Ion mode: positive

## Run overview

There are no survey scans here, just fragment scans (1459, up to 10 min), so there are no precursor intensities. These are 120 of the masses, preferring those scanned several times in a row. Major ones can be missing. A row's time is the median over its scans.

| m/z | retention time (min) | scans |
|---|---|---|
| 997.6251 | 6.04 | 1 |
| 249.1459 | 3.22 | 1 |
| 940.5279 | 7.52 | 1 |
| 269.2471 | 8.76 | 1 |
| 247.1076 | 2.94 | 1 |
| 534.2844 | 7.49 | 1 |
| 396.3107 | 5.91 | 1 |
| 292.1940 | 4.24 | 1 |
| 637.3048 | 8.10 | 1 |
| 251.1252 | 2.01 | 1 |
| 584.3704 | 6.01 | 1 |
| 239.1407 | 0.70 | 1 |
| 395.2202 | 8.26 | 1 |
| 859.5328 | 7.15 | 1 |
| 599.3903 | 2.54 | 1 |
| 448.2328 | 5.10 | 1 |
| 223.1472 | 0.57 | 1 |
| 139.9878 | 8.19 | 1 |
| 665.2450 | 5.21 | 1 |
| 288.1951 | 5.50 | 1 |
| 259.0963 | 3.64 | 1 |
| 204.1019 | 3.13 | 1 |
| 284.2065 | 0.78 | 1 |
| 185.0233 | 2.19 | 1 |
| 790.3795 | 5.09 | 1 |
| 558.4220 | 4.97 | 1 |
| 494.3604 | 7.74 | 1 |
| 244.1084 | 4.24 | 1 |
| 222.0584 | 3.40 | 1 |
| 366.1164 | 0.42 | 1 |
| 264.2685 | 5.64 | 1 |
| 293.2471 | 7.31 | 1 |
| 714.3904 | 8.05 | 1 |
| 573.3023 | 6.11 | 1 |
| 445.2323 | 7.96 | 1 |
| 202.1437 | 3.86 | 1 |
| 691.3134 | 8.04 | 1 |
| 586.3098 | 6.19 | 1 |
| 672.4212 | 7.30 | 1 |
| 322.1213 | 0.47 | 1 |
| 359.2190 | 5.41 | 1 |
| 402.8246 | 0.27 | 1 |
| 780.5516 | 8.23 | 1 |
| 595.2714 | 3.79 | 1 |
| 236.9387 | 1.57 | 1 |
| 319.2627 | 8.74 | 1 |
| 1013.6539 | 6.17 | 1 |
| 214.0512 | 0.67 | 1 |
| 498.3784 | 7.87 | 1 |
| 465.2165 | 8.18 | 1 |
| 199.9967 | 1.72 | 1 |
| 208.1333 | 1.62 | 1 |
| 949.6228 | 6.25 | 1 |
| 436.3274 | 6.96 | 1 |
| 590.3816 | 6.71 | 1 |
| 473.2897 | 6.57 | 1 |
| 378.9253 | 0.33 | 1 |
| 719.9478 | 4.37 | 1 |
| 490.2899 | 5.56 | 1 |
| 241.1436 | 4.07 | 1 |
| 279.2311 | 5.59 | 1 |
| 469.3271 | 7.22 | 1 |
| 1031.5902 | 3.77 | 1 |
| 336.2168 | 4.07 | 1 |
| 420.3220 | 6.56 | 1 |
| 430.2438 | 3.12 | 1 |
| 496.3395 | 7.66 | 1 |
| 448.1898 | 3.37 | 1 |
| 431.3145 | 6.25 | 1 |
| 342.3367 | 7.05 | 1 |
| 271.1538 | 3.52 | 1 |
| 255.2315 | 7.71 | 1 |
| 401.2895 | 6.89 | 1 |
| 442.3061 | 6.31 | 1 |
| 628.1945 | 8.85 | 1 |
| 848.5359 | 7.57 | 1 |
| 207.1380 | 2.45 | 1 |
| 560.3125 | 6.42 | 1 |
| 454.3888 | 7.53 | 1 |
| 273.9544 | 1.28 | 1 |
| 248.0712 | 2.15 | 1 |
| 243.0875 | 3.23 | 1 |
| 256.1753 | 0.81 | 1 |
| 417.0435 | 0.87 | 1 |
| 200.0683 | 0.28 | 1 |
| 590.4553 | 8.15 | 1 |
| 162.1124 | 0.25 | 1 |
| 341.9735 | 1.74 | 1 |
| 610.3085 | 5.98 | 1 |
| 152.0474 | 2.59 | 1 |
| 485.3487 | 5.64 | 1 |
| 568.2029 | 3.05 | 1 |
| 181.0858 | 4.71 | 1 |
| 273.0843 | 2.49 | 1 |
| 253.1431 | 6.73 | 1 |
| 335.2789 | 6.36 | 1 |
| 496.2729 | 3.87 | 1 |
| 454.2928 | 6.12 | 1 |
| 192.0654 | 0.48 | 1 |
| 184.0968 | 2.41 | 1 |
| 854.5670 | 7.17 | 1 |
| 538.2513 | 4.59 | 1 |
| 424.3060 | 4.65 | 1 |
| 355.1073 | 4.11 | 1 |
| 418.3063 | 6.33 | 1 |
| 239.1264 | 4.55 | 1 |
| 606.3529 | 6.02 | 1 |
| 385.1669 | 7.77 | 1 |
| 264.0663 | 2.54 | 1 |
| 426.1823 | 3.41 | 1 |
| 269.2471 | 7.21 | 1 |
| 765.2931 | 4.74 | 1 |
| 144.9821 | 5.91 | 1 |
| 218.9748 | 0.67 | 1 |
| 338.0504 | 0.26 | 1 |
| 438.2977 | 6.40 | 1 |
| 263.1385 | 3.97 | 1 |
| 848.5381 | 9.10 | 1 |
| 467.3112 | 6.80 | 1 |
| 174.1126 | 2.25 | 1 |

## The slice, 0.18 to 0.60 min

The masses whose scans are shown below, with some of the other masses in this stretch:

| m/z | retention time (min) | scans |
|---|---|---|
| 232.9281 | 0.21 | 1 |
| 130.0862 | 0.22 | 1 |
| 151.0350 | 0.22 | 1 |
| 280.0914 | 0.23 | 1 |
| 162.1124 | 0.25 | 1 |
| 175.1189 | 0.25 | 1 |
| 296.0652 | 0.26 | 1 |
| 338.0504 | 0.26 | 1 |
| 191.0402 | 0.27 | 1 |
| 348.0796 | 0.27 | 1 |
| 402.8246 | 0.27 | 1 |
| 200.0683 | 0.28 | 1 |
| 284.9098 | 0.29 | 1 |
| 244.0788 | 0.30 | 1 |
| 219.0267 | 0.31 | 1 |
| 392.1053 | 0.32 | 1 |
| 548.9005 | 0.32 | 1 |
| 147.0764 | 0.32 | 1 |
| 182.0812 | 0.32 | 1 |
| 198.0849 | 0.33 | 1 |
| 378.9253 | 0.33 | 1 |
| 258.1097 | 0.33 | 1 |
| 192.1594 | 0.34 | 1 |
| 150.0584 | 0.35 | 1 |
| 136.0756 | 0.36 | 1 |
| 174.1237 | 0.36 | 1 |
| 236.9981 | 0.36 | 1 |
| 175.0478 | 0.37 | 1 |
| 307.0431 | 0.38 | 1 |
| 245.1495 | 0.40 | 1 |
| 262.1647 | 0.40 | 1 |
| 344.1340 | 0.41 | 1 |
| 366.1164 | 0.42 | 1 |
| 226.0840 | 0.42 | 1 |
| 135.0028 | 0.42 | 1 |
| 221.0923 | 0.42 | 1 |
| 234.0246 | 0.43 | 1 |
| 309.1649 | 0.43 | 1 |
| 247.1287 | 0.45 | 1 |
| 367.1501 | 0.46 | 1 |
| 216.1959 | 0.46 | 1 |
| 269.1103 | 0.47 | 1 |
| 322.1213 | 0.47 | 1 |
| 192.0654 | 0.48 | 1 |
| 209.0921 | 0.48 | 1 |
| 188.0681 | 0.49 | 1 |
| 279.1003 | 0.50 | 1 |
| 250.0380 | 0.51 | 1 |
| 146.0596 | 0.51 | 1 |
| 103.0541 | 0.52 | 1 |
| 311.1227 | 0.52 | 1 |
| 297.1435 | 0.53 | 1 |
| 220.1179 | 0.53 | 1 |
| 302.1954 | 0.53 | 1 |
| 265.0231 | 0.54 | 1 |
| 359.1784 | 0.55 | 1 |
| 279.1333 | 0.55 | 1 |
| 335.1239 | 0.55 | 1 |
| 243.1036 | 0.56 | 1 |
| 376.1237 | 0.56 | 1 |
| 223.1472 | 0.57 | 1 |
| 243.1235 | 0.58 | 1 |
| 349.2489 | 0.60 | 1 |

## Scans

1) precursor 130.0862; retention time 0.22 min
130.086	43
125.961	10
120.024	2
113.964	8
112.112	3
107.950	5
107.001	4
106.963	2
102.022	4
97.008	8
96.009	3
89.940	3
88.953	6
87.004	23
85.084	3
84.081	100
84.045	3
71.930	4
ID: Likely formula C6H11NO2 ([M+H]+, ion C6H12NO2+). (p = 0.96). Likely class: Carboxylic acids and derivatives.
Assigned peaks: 84.081 C5H10N+ (CH2O2 lost); 130.086 C6H12NO2+ (precursor)
Chance of each structure for C6H11NO2 [M+H]+: Pipecolic acid, O=C(O)C1CCCCN1: 0.48; N-Methyl-L-proline, CN1CCCC1C(=O)O: 0.04; something else: 0.48

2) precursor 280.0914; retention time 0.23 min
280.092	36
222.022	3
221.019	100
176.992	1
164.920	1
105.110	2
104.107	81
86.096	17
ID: Glycero-3-phosphocholine, C[N+](C)(C)CCOP(=O)([O-])OCC(O)CO; C8H20NO6P, [M+Na]+. No standard was run. (p = 0.98). Likely class: Glycerophospholipids.
Assigned peaks: 86.096 C5H12N+ (C3H8NaO6P lost); 104.107 C5H14NO+ choline; 221.019 C5H11NaO6P+ from *CCOP(=O)([O-])OCC(O)CO; 280.092 C8H20NNaO6P+ (precursor)
Chance of each structure for C8H20NO6P [M+Na]+: Glycero-3-phosphocholine, C[N+](C)(C)CCOP(=O)([O-])OCC(O)CO: 0.98; something else: 0.02

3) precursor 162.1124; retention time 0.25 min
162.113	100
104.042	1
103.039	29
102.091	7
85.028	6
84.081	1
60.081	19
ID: Ion formula C7H16NO3+; adduct and structure open. (p = 1.00).
Assigned peaks: 60.081 C3H10N+ (C4H6O3 lost); 85.028 C4H5O2+; 102.091 C5H12NO+ (C2H4O2 lost); 103.039 C4H7O3+ (C3H9N lost); 162.113 C7H16NO3+ (precursor)

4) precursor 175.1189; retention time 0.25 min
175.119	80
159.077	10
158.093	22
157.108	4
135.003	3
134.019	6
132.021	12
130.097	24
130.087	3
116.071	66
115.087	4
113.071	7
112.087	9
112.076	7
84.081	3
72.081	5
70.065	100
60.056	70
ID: [M+H]+ of Arginine (C6H14N4O2); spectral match. N=C(N)NCCCC(N)C(=O)O. (Organic acids and derivatives / Carboxylic acids and derivatives).
Assigned peaks: 70.065 C4H8N+ (C2H7N3O2 lost); 72.081 C4H10N+ (C2H5N3O2 lost); 112.087 C5H10N3+ (CH5NO2 lost); 113.071 C5H9N2O+ (CH6N2O lost); 115.087 C5H11N2O+ (CH4N2O lost); 116.071 C5H10NO2+ from *CCCC(N)C(=O)O; 130.097 C5H12N3O+ (CH3NO lost); 157.108 C6H13N4O+ (H2O lost); 158.093 C6H12N3O2+ (NH3 lost); 175.119 C6H15N4O2+ (precursor)

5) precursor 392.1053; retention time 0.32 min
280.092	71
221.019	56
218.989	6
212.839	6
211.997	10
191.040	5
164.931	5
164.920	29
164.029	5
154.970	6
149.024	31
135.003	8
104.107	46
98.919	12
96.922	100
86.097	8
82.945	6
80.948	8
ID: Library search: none. No confident formula. Low-mass fragments fit 104.107 C5H14NO+, 86.097 C5H12N+. Often a marker: 104.107 (choline); isomers are possible.

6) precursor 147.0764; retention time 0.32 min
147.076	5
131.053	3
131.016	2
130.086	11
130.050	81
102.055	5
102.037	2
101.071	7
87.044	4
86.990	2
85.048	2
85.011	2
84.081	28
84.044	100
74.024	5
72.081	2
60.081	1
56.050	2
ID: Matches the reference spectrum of Glutamine. Formula C5H10N2O3, ion [M+H]+, structure NC(=O)CCC(N)C(=O)O. Belongs to Carboxylic acids and derivatives.
Assigned peaks: 56.050 C3H6N+ (C2H5NO3 lost); 84.044 C4H6NO+ (CH5NO2 lost); 101.071 C4H9N2O+ (CH2O2 lost); 102.055 C4H8NO2+ (CH3NO lost); 130.050 C5H8NO3+ (NH3 lost); 147.076 C5H11N2O3+ (precursor)

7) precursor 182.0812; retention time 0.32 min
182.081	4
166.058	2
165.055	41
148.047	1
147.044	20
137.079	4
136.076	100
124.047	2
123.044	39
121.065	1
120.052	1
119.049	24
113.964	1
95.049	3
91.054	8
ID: Level 2: Tyrosine | C9H11NO3 | [M+H]+ | NC(Cc1ccc(O)cc1)C(=O)O Isomers are not excluded.
Assigned peaks: 91.054 C7H7+ (C2H5NO3 lost); 95.049 C6H7O+ (C3H5NO2 lost); 119.049 C8H7O+ (CH5NO2 lost); 121.065 C8H9O+ (CH3NO2 lost); 123.044 C7H7O2+ (C2H5NO lost); 136.076 C8H10NO+ (CH2O2 lost); 147.044 C9H7O2+ (H2O + NH3 lost); 165.055 C9H9O3+ (NH3 lost); 182.081 C9H12NO3+ (precursor)

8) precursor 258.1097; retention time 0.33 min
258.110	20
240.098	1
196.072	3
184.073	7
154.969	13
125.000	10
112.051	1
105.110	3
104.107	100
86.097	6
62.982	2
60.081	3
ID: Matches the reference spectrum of Glycero-3-phosphocholine. Formula C8H21NO6P, ion [M]+, structure C[N+](C)(C)CCOP(=O)(O)OCC(O)CO.
Assigned peaks: 60.081 C3H10N+ (C5H11O6P lost); 86.097 C5H12N+ (C3H9O6P lost); 104.107 C5H14NO+ (C3H7O5P lost); 125.000 C2H6O4P+ (C6H15NO2 lost); 184.073 C5H15NO4P+ (C3H6O2 lost); 258.110 C8H21NO6P+ (precursor)

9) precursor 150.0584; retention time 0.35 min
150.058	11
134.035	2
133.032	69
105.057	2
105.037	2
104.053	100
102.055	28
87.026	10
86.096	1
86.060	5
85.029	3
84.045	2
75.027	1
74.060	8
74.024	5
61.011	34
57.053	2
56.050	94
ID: [M+H]+ of Methionine (C5H11NO2S); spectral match. CSCCC(N)C(=O)O. Belongs to Organic acids and derivatives / Carboxylic acids and derivatives.
Assigned peaks: 56.050 C3H6N+ (C2H6O2S lost); 61.011 C2H5S+ (C3H7NO2 lost); 74.024 C2H4NO2+ (C3H8S lost); 74.060 C3H8NO+ (C2H4OS lost); 84.045 C4H6NO+; 85.029 C4H5O2+; 87.026 C4H7S+ (CH5NO2 lost); 102.055 C4H8NO2+ (CH4S lost); 104.053 C4H10NS+ (CH2O2 lost); 105.037 C4H9OS+ (CH3NO lost); 133.032 C5H9O2S+ (NH3 lost); 150.058 C5H12NO2S+ (precursor)

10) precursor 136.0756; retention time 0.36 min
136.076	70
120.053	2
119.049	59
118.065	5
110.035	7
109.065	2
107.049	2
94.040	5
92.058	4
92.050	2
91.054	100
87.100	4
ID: Ion formula C8H10NO+; adduct and structure open. May be an in-source fragment. (p = 1.00).
Assigned peaks: 91.054 C7H7+ (CH3NO lost); 118.065 C8H8N+ (H2O lost); 119.049 C8H7O+ (NH3 lost); 136.076 C8H10NO+ (precursor)

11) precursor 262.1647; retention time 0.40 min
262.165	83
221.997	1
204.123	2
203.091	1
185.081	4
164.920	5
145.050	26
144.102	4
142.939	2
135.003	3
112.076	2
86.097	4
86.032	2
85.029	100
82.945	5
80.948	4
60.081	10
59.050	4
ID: Fragments are those of a acylcarnitine. Mass fits CAR 5:0;O, C12H23NO5, as [M+H]+. The places of the oxygens and of any double bond are not determined.
Assigned peaks: 60.081 C3H10N+; 85.029 C4H5O2+ (C8H19NO3 lost); 86.097 C5H12N+ (C7H12O5 lost); 145.050 C6H9O4+ (C6H15NO lost); 185.081 C9H13O4+; 262.165 C12H24NO5+ (precursor)

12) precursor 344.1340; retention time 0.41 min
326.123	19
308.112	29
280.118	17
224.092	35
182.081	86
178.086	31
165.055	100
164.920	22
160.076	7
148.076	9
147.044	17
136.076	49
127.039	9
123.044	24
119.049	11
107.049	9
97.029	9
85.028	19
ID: Ion formula C15H22NO8+; adduct and structure open. (p = 1.00). Likely class: Carboxylic acids and derivatives.
Assigned peaks: 85.028 C4H5O2+; 97.029 C5H5O2+; 107.049 C7H7O+; 119.049 C8H7O+; 123.044 C7H7O2+; 127.039 C6H7O3+; 136.076 C8H10NO+; 147.044 C9H7O2+ (C6H15NO6 lost); 148.076 C9H10NO+ (C6H12O7 lost); 160.076 C10H10NO+ (C5H12O7 lost); 165.055 C9H9O3+ (C6H13NO5 lost); 178.086 C10H12NO2+ (C5H10O6 lost); 182.081 C9H12NO3+ (C6H10O5 lost); 224.092 C11H14NO4+ (C4H8O4 lost); 280.118 C14H18NO5+ (CH2O2 + H2O lost); 308.112 C15H18NO6+ (2 H2O lost); 326.123 C15H20NO7+ (H2O lost)

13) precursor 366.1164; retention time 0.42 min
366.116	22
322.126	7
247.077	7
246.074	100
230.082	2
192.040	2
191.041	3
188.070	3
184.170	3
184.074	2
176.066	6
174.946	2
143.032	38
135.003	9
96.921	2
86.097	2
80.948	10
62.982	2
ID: Likely formula C15H21NO8 ([M+Na]+, ion C15H21NNaO8+). (p = 0.97). Likely class: Carboxylic acids and derivatives.
Assigned peaks: 143.032 C4H8NaO4+; 246.074 C11H13NNaO4+ (C4H8O4 lost); 322.126 C14H21NNaO6+ (CO2 lost); 366.116 C15H21NNaO8+ (precursor)
Chance of each structure for C15H21NO8 [M+Na]+: O=CC(NC(Cc1ccc(O)cc1)C(=O)O)C(O)C(O)C(O)CO (in silico): 0.09; N-(1-deoxy-fructopyranos-1-yl)-tyrosine betaine, O=C(O)C(Cc1ccc(O)cc1)NCC1(O)OCC(O)C(O)C1O: 0.07; O=C(O)C(Cc1ccc(O)cc1)N=CC(O)C(O)C(O)C(O)CO (in silico): 0.03; something else: 0.81

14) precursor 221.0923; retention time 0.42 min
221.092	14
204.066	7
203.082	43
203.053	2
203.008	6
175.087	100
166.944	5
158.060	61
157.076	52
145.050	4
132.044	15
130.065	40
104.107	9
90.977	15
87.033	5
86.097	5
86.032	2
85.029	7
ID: Likely formula C11H12N2O3 ([M+H]+, ion C11H13N2O3+). (p = 0.96).
Assigned peaks: 85.029 C4H5O2+ (C7H8N2O lost); 130.065 C9H8N+ (C2H5NO3 lost); 132.044 C8H6NO+ (C3H7NO2 lost); 157.076 C10H9N2+ (CH2O2 + H2O lost); 158.060 C10H8NO+ (CH5NO2 lost); 175.087 C10H11N2O+ (CH2O2 lost); 203.082 C11H11N2O2+ (H2O lost); 204.066 C11H10NO3+ (NH3 lost); 221.092 C11H13N2O3+ (precursor)
Chance of each structure for C11H12N2O3 [M+H]+: Oxindolylalanine, NC(CC1C(=O)Nc2ccccc21)C(=O)O: 0.33; O=C(O)C1CC2(O)c3ccccc3NC2N1: 0.12; O=CC1CC2(O)c3ccccc3NC2(O)N1: 0.05; something else: 0.50

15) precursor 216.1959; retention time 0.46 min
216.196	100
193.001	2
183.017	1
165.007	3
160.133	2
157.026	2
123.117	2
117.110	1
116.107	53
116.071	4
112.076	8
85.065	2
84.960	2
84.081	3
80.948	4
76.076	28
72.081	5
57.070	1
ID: Likely formula C12H25NO2 ([M+H]+, ion C12H26NO2+). (p = 0.99).
Assigned peaks: 72.081 C4H10N+ (C8H16O2 lost); 76.076 C3H10NO+ (C9H16O lost); 84.081 C5H10N+ (C7H16O2 lost); 85.065 C5H9O+ (C7H17NO lost); 112.076 C6H10NO+; 116.071 C5H10NO2+ (C7H16 lost); 116.107 C6H14NO+ (C6H12O lost); 123.117 C9H15+; 216.196 C12H26NO2+ (precursor)
Chance of each structure: 1-(2-hydroxypropyl)-2,2,6,6-tetramethylpiperidin-4-ol, CC(O)CN1C(C)(C)CC(O)CC1(C)C as [M+H]+: 0.13; 1-(3-hydroxypropyl)-2,2,6,6-tetramethylpiperidin-4-ol, CC1(C)CC(O)CC(C)(C)N1CCCO as [M+H]+ (in silico): 0.11; CC1(C)CC(O)CC(C)(C)[N+]1(C)CCO as [M]+: 0.04; 1-(2-methoxyethyl)-2,2,6,6-tetramethylpiperidin-4-ol, COCCN1C(C)(C)CC(O)CC1(C)C as [M+H]+: 0.04; something else: 0.68

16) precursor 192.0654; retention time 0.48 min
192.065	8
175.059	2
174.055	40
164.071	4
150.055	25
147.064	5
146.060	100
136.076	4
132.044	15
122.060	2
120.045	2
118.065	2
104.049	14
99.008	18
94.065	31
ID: Ion formula C10H10NO3+; adduct and structure open. (p = 1.00).
Assigned peaks: 94.065 C6H8N+ (C4H2O3 lost); 99.008 C4H3O3+ (C6H7N lost); 104.049 C7H6N+ (C3H4O3 lost); 132.044 C8H6NO+ (C2H4O2 lost); 146.060 C9H8NO+ (CH2O2 lost); 150.055 C8H8NO2+ (C2H2O lost); 174.055 C10H8NO2+ (H2O lost); 192.065 C10H10NO3+ (precursor)

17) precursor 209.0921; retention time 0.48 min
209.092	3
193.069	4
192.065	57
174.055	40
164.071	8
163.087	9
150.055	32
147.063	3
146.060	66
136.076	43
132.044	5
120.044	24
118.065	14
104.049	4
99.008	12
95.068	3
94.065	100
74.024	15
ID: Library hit: Kynurenine; C10H12N2O3; [M+H]+; c1ccc(C(=O)CC(N)C(=O)O)c(N)c1.
Assigned peaks: 74.024 C2H4NO2+ (C8H9NO lost); 94.065 C6H8N+ from *c1ccccc1N; 99.008 C4H3O3+ (C6H10N2 lost); 104.049 C7H6N+ (C3H7NO3 lost); 118.065 C8H8N+ (C2H5NO3 lost); 120.044 C7H6NO+ from *C(=O)c1ccccc1N; 132.044 C8H6NO+ (C2H7NO2 lost); 136.076 C8H10NO+ from *CC(=O)c1ccccc1N; 146.060 C9H8NO+ (CH5NO2 lost); 150.055 C8H8NO2+ (C2H5NO lost); 163.087 C9H11N2O+ (CH2O2 lost); 164.071 C9H10NO2+ (CH3NO lost); 174.055 C10H8NO2+ (H2O + NH3 lost); 192.065 C10H10NO3+ (NH3 lost); 209.092 C10H13N2O3+ (precursor)

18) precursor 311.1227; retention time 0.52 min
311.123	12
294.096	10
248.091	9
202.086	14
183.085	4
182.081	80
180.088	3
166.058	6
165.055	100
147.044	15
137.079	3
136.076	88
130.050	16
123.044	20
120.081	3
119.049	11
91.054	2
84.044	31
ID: [M+H]+ of Glutamyltyrosine (C14H18N2O6); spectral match. NC(CCC(O)=NC(Cc1ccc(O)cc1)C(=O)O)C(=O)O.
Assigned peaks: 84.044 C4H6NO+; 119.049 C8H7O+ (C6H12N2O5 lost); 123.044 C7H7O2+ (C7H12N2O4 lost); 130.050 C5H8NO3+ (C9H11NO3 lost); 136.076 C8H10NO+ tyrosine immonium; 147.044 C9H7O2+ (C5H12N2O4 lost); 165.055 C9H9O3+ from *C(Cc1ccc(O)cc1)C(=O)O; 182.081 C9H12NO3+ (C5H7NO3 lost); 202.086 C12H12NO2+ (C2H7NO4 lost); 248.091 C13H14NO4+ (CH5NO2 lost); 294.096 C14H16NO6+ (NH3 lost); 311.123 C14H19N2O6+ (precursor)

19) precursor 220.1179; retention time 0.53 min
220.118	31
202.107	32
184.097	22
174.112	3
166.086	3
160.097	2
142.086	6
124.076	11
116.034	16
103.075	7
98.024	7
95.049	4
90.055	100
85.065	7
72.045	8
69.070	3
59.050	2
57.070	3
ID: [M+H]+, C9H17NO5, CC(C)(CO)C(O)C(=O)NCCC(=O)O, pantothenic acid [level 2].
Assigned peaks: 57.070 C4H9+ (C5H9NO5 lost); 59.050 C3H7O+ (C6H11NO4 lost); 69.070 C5H9+ (C4H9NO5 lost); 72.045 C3H6NO+ (C6H12O4 lost); 85.065 C5H9O+ (C4H9NO4 lost); 90.055 C3H8NO2+ (C6H10O3 lost); 95.049 C6H7O+; 98.024 C4H4NO2+; 103.075 C5H11O2+ from *C(O)C(C)(C)CO; 116.034 C4H6NO3+ from *C(=O)NCCC(=O)O; 124.076 C7H10NO+; 142.086 C7H12NO2+ (C2H6O3 lost); 160.097 C7H14NO3+ from *CNC(=O)C(O)C(C)(C)CO; 166.086 C9H12NO2+ (3 H2O lost); 174.112 C8H16NO3+ (CH2O2 lost); 184.097 C9H14NO3+ (2 H2O lost); 202.107 C9H16NO4+ (H2O lost); 220.118 C9H18NO5+ (precursor)

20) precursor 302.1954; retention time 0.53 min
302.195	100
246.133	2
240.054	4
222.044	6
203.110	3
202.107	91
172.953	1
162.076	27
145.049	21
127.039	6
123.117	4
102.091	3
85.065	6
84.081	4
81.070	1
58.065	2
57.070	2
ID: Likely CC1(C)CC(O)CC(C)(C)N1CCOC(=O)CCC(=O)O (C15H27NO5, [M+H]+). (p = 0.73).
Assigned peaks: 84.081 C5H10N+ tetrahydropyridinium (piperidine type); 85.065 C5H9O+; 123.117 C9H15+ (C6H13NO5 lost); 127.039 C6H7O3+ (C9H21NO2 lost); 145.049 C6H9O4+ from *CCOC(=O)CCC(=O)O; 162.076 C6H12NO4+ (C9H16O lost); 202.107 C9H16NO4+ (C6H12O lost); 302.195 C15H28NO5+ (precursor)
Chance of each structure for C15H27NO5 [M+H]+: CC1(C)CC(O)CC(C)(C)N1CCOC(=O)CCC(=O)O: 0.73; something else: 0.27

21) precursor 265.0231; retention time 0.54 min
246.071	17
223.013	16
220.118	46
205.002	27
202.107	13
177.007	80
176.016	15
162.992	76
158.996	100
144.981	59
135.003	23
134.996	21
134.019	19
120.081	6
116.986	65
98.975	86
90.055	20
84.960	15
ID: Reads as calcium adduct ion (CaC7H13O8+). (p = 0.92)

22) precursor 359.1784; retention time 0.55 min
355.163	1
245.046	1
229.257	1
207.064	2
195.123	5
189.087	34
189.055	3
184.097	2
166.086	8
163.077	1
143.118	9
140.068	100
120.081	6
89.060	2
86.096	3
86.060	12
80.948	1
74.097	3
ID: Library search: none. No confident formula. Low-mass fragments fit 143.118 C7H15N2O+, 120.081 C8H10N+, 86.060 C4H8NO+.

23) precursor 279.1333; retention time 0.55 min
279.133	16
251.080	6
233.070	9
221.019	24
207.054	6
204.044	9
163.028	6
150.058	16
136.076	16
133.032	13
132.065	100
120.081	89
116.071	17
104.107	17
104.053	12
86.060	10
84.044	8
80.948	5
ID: Likely NC(Cc1ccccc1)C(=O)N1CC(O)CC1C(=O)O or a close isomer (C14H18N2O4, [M+H]+). (p = 0.76). Likely class: Carboxylic acids and derivatives.
Assigned peaks: 84.044 C4H6NO+ (C10H13NO3 lost); 86.060 C4H8NO+ (C10H11NO3 lost); 104.107 C5H14NO+ (C9H5NO3 lost); 116.071 C5H10NO2+ (C9H9NO2 lost); 120.081 C8H10N+ (C6H9NO4 lost); 132.065 C5H10NO3+ (C9H9NO lost); 136.076 C8H10NO+ (C6H9NO3 lost); 279.133 C14H19N2O4+ (precursor)

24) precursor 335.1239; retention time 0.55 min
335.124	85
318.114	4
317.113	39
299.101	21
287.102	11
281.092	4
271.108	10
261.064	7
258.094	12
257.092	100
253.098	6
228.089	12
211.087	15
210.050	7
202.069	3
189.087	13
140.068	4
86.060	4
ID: Likely formula C16H18N2O6 ([M+H]+, ion C16H19N2O6+). (p = 0.93).
Assigned peaks: 86.060 C4H8NO+; 189.087 C7H13N2O4+ (C9H6O2 lost); 211.087 C13H11N2O+ (C3H8O5 lost); 228.089 C13H12N2O2+•; 253.098 C15H13N2O2+; 257.092 C14H13N2O3+ (C2H6O3 lost); 271.108 C15H15N2O3+ (CH2O2 + H2O lost); 281.092 C16H13N2O3+ (3 H2O lost); 287.102 C15H15N2O4+ (CH4O2 lost); 317.113 C16H17N2O5+ (H2O lost); 335.124 C16H19N2O6+ (precursor)

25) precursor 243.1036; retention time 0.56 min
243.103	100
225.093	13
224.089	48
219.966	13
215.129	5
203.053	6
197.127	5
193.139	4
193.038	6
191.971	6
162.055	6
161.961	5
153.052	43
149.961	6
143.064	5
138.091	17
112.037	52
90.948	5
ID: [M+Na]+ of C9H17NO5; best candidate, uncertain: pantothenic acid, CC(C)(CO)C(O)C(=O)NCCC(=O)O. The selected precursor is its M+1 isotope peak. (p = 0.58)

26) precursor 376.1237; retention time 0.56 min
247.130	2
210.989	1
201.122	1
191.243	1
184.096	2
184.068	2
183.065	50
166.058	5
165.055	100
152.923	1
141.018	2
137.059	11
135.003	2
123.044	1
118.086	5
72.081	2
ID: Likely formula C15H18O10 ([M+NH4]+, ion C15H22NO10+). (p = 0.99). Likely class: Organooxygen compounds.
Assigned peaks: 137.059 C8H9O2+; 165.055 C9H9O3+; 183.065 C9H11O4+ (C6H11NO6 lost)
Chance of each structure for C15H18O10 [M+NH4]+: O=C(O)CCc1cc(O)cc(OC2OC(C(=O)O)C(O)C(O)C2O)c1: 0.08; O=C(CCc1cc(O)cc(O)c1)OC1OC(C(=O)O)C(O)C(O)C1O (in silico): 0.03; something else: 0.89

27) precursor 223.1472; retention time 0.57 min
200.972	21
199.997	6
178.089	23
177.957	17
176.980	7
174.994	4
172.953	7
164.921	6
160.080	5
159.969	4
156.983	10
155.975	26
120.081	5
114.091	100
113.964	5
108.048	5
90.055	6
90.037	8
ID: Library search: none. Ranked ion formulas (unconfirmed): C9H23N2O2S+ 0.10. Losses from the precursor: C2H7N to 178.089. Low-mass fragments fit 90.055 C3H8NO2+.

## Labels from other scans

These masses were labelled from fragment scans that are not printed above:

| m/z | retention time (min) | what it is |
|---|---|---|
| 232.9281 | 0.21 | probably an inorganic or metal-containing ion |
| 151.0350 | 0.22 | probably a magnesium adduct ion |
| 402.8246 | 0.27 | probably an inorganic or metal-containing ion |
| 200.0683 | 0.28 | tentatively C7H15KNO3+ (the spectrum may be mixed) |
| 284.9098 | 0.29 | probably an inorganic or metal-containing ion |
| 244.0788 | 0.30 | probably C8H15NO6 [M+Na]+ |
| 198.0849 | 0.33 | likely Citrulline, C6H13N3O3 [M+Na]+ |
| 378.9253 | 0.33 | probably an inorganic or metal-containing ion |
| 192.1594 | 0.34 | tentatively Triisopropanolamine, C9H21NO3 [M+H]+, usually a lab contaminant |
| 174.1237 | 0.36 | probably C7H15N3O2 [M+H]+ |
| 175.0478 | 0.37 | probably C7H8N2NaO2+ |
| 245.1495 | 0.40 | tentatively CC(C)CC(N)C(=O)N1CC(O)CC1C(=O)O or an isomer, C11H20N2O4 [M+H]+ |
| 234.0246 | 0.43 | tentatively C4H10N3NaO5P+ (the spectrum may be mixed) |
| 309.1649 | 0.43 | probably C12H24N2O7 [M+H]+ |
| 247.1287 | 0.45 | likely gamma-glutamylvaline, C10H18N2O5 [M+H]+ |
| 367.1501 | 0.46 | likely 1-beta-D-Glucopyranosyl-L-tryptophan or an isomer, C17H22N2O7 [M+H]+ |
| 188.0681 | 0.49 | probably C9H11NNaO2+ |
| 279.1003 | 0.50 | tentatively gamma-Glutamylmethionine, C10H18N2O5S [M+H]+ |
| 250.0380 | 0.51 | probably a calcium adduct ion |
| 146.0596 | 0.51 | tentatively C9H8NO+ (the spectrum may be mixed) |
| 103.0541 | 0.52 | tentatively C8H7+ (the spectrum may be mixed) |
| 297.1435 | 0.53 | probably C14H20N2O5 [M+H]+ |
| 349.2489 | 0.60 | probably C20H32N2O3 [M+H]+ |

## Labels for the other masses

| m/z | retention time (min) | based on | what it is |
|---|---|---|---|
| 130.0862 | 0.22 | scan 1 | probably C6H11NO2 [M+H]+ |
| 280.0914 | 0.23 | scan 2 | Glycero-3-phosphocholine, C8H20NO6P [M+Na]+ |
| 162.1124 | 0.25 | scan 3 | C7H16NO3+ |
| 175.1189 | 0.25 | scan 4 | putatively Arginine, C6H14N4O2 [M+H]+ |
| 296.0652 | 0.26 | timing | probably [M+K]+ of the molecule that gives 280.0914 (Glycero-3-phosphocholine) |
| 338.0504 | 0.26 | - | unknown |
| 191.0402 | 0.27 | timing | probably [M+2Na-H]+ of the molecule that gives 147.0764 (putatively Glutamine) |
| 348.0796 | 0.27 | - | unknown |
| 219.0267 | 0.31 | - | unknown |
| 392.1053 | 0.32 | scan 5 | unknown |
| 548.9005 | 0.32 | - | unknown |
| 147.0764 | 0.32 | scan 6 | putatively Glutamine, C5H10N2O3 [M+H]+ |
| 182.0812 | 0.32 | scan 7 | putatively Tyrosine, C9H11NO3 [M+H]+ |
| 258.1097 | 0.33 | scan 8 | putatively Glycero-3-phosphocholine, C8H21NO6P [M]+ |
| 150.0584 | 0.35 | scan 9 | putatively Methionine, C5H11NO2S [M+H]+ |
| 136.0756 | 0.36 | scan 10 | C8H10NO+ |
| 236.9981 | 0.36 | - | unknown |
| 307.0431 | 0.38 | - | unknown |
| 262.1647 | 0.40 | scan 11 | CAR 5:0;O, C12H23NO5 [M+H]+ |
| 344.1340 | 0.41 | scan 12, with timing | probably [M+H]+ of the molecule that gives 366.1164 (C15H21NO8) |
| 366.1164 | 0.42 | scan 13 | probably C15H21NO8 [M+Na]+ |
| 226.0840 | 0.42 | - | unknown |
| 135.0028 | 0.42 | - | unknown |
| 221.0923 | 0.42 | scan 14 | probably C11H12N2O3 [M+H]+ |
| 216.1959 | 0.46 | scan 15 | probably C12H25NO2 [M+H]+ |
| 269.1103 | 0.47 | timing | probably [M+Na]+ of the molecule that gives 247.1287 (likely gamma-glutamylvaline) |
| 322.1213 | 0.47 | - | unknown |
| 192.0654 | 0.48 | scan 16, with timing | probably [M+H-NH3]+ of the molecule that gives 209.0921 (putatively Kynurenine) |
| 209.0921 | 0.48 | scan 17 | putatively Kynurenine, C10H12N2O3 [M+H]+ |
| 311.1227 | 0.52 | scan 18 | putatively Glutamyltyrosine, C14H18N2O6 [M+H]+ |
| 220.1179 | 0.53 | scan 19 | putatively pantothenic acid, C9H17NO5 [M+H]+ |
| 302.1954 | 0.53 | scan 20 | likely CC1(C)CC(O)CC(C)(C)N1CCOC(=O)CCC(=O)O, C15H27NO5 [M+H]+, usually a lab contaminant |
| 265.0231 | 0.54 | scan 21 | probably a calcium adduct ion |
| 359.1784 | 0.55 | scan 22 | unknown |
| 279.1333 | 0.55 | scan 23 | likely NC(Cc1ccccc1)C(=O)N1CC(O)CC1C(=O)O or an isomer, C14H18N2O4 [M+H]+ |
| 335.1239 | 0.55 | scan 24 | probably C16H18N2O6 [M+H]+ |
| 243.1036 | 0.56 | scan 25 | perhaps an isotope peak of C9H17NNaO5+ |
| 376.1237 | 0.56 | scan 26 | probably C15H18O10 [M+NH4]+ |
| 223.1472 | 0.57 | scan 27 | unknown |
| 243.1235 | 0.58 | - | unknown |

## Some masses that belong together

- At 0.23 min, 2 masses probably come from one molecule, Glycero-3-phosphocholine (C8H20NO6P): 280.0914 [M+Na]+ and 296.0652 [M+K]+.
- At 0.32 min, 2 masses probably come from one molecule, putatively Glutamine (C5H10N2O3): 147.0764 [M+H]+ and 191.0402 [M+2Na-H]+.
- At 0.42 min, 2 masses probably come from one molecule, C15H21NO8: 366.1164 [M+Na]+ and 344.1340 [M+H]+.
- At 0.45 min, 2 masses probably come from one molecule, likely gamma-glutamylvaline (C10H18N2O5): 247.1287 [M+H]+ and 269.1103 [M+Na]+.
- At 0.48 min, 2 masses probably come from one molecule, putatively Kynurenine (C10H12N2O3): 209.0921 [M+H]+ and 192.0654 [M+H-NH3]+.